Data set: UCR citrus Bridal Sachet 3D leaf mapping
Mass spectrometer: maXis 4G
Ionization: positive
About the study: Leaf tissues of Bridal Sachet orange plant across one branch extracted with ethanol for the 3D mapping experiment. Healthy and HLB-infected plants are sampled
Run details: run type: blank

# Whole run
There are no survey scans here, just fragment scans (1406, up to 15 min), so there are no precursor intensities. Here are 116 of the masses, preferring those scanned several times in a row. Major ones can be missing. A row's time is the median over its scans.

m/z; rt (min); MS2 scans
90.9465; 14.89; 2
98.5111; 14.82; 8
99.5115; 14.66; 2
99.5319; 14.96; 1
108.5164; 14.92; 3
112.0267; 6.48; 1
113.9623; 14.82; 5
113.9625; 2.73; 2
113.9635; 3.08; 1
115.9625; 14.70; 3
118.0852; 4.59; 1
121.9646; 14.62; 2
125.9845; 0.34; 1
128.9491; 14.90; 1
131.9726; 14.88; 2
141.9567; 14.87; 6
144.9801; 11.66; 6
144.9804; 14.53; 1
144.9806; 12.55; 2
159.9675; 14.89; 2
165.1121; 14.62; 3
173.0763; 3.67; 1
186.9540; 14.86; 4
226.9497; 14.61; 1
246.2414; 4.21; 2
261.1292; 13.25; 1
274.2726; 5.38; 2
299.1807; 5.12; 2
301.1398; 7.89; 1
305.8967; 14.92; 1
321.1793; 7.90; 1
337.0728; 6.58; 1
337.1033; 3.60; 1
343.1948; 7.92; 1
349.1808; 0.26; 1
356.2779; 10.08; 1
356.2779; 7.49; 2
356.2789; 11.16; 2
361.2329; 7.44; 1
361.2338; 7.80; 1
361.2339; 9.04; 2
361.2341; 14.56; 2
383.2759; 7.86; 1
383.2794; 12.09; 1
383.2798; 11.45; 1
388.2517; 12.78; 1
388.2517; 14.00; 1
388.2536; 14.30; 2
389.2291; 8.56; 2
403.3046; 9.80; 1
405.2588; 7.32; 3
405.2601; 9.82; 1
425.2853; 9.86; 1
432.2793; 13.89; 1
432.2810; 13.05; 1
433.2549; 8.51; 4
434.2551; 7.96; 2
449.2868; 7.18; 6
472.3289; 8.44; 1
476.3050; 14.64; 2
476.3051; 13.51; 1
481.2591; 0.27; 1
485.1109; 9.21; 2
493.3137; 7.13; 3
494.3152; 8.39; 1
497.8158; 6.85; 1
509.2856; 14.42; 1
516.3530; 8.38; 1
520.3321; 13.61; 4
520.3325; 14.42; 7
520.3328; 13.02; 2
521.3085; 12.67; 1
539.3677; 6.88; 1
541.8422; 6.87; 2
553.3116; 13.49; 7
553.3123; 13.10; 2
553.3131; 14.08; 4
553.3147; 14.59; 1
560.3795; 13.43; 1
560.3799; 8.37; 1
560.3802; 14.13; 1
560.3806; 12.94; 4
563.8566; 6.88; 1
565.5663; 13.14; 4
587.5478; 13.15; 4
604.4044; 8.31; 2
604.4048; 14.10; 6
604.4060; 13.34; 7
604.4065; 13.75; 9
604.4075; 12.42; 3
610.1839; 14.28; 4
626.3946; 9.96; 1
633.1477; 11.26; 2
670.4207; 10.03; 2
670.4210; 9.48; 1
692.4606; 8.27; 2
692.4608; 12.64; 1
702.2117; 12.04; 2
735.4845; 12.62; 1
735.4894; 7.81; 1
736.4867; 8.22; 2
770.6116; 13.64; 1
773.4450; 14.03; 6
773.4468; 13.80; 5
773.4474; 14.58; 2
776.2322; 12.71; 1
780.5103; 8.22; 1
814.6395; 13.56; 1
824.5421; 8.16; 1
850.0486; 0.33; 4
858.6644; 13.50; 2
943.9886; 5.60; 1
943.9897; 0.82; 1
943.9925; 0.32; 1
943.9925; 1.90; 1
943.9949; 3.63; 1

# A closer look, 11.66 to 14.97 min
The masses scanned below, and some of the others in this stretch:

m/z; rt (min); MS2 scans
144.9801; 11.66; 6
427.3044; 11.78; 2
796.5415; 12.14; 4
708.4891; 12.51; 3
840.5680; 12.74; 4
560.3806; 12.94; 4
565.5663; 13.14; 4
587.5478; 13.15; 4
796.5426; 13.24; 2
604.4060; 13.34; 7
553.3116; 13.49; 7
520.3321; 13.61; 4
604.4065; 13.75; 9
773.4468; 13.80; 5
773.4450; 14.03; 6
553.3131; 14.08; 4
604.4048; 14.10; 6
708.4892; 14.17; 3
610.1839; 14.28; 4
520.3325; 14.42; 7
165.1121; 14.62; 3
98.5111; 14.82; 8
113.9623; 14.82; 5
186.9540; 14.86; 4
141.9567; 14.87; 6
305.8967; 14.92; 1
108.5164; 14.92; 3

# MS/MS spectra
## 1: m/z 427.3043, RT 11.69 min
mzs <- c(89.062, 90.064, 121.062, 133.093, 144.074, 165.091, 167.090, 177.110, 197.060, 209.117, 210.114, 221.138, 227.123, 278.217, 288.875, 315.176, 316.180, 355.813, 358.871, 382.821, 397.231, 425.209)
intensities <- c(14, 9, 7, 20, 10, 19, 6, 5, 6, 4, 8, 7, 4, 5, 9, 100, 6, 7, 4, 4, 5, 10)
Composition C24H43O6+; not identified further. This ion alone may not settle the call.
Peaks: 167.090 C6H15O5+; 209.117 C12H17O3+; 315.176 C16H27O6+

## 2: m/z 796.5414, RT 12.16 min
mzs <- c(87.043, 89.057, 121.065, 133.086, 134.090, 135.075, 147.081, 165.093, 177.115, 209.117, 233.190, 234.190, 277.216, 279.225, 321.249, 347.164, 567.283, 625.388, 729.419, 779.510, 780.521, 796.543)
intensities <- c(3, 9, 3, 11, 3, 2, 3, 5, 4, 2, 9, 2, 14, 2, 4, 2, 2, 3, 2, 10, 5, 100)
Composition C40H78NO14+; not identified further.
Peaks: 87.043 C4H7O2+; 147.081 C10H11O+; 209.117 C12H17O3+; 277.216 C18H29O2+; 347.164 C23H23O3+; 779.510 C40H75O14+ (loss of NH3); 796.543 C40H78NO14+ (precursor)

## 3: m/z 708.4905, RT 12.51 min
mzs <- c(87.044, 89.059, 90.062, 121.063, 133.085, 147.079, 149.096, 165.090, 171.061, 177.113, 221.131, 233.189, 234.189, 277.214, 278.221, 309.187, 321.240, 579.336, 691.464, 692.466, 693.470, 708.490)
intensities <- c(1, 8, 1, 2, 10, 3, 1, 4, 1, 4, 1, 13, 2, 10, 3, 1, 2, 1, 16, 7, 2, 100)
Composition C36H70NO12+; not identified further.
Peaks: 87.044 C4H7O2+; 89.059 C4H9O2+; 147.079 C10H11O+; 149.096 C10H13O+; 221.131 C17H17+; 277.214 C18H29O2+; 309.187 C14H29O7+; 321.240 C20H33O3+; 579.336 C28H51O12+; 691.464 C36H67O12+ (loss of NH3); 708.490 C36H70NO12+ (precursor)

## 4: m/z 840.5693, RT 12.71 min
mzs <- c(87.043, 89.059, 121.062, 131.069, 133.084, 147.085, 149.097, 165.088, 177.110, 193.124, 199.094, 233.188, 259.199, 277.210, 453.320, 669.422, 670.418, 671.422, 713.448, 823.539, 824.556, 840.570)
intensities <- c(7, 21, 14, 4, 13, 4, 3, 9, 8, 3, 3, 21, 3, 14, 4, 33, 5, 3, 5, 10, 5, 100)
Composition C42H82NO15+; not identified further.
Peaks: 87.043 C4H7O2+; 89.059 C4H9O2+; 131.069 C6H11O3+; 149.097 C10H13O+; 453.320 C26H45O6+; 671.422 C32H63O14+; 823.539 C42H79O15+ (loss of NH3); 840.570 C42H82NO15+ (precursor)

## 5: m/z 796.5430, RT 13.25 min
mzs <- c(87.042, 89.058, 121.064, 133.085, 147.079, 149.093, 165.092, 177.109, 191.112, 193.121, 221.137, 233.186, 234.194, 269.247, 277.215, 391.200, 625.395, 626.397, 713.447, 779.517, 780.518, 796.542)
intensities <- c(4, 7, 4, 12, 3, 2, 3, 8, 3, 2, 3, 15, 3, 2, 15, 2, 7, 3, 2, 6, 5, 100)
Composition C40H78NO14+; not identified further.
Peaks: 89.058 C4H9O2+; 147.079 C10H11O+; 193.121 C12H17O2+; 221.137 C10H21O5+; 269.247 C17H33O2+; 277.215 C18H29O2+; 779.517 C40H75O14+ (loss of NH3); 796.542 C40H78NO14+ (precursor)

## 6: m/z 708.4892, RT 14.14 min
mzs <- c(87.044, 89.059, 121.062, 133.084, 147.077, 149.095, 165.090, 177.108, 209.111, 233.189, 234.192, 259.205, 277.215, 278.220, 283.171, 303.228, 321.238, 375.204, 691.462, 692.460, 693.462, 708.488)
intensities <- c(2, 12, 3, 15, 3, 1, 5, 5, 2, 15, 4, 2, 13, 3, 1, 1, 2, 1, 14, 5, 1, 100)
Composition C36H70NO12+; not identified further.
Peaks: 87.044 C4H7O2+; 89.059 C4H9O2+; 149.095 C10H13O+; 259.205 C18H27O+; 277.215 C18H29O2+; 283.171 C19H23O2+; 303.228 C20H31O2+; 691.462 C36H67O12+ (loss of NH3); 692.460 C35H66NO12+ (loss of CH4); 708.488 C36H70NO12+ (precursor)

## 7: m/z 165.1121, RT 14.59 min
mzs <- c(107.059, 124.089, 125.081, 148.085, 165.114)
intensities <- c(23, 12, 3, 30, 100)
Composition C8H13N4+; not identified further.
Peaks: 107.059 C6H7N2+ (loss of C2H6N2); 125.081 C5H9N4+ (loss of C3H4); 148.085 C8H10N3+ (loss of NH3); 165.114 C8H13N4+ (precursor)

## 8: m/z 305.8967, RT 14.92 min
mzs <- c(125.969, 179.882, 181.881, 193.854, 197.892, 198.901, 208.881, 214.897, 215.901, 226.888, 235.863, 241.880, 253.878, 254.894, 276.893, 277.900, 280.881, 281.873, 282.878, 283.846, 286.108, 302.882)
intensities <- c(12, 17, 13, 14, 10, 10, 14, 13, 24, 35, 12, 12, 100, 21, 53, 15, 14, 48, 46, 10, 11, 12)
Reads as inorganic or metal-containing ion. A better scan would help confirm this.

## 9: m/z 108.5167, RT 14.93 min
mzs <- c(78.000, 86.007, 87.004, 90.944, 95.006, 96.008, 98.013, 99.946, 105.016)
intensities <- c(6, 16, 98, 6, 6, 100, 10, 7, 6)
Reads as inorganic or metal-containing ion. A better scan would help confirm this.

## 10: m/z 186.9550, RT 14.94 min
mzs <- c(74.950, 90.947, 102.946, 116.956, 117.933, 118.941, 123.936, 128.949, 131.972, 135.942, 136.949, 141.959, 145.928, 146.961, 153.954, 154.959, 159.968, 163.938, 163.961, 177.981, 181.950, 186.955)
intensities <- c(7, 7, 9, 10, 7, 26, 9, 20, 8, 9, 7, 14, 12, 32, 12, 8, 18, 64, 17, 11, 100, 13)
Reads as inorganic or metal-containing ion.

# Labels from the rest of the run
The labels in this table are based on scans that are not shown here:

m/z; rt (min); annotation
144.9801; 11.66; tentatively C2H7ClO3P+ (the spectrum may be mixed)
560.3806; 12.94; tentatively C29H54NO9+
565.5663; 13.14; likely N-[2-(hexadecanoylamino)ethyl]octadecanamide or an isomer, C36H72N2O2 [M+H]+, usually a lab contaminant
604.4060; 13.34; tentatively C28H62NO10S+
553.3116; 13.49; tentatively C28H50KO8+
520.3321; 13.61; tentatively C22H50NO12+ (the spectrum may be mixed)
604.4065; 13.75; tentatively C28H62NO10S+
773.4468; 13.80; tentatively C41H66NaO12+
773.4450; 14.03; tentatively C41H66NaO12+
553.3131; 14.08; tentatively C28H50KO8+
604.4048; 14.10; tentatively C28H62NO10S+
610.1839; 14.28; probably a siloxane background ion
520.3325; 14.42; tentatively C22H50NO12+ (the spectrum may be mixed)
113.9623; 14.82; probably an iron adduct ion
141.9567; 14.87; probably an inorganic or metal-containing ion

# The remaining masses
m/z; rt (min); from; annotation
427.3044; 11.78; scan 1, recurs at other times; probably C24H43O6+ (perhaps background, or a peak's tail)
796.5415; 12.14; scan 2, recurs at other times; C40H78NO14+ (perhaps background, or a peak's tail)
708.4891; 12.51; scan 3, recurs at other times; C36H70NO12+ (perhaps background, or a peak's tail)
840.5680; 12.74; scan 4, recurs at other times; C42H82NO15+ (perhaps background, or a peak's tail)
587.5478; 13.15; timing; probably [M+Na]+ of the molecule that gives 565.5663 (likely N-[2-(hexadecanoylamino)ethyl]octadecanamide or an isomer), usually a lab contaminant
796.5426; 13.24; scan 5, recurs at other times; C40H78NO14+ (perhaps background, or a peak's tail)
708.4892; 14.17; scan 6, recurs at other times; C36H70NO12+ (perhaps background, or a peak's tail)
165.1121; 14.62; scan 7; C8H13N4+
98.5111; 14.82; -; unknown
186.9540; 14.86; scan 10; probably an inorganic or metal-containing ion
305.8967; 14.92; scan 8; probably an inorganic or metal-containing ion
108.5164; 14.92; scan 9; probably an inorganic or metal-containing ion

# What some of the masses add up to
- At 13.14 min, 2 masses probably come from one molecule, likely N-[2-(hexadecanoylamino)ethyl]octadecanamide or an isomer (C36H72N2O2), usually a lab contaminant: 565.5663 [M+H]+ and 587.5478 [M+Na]+.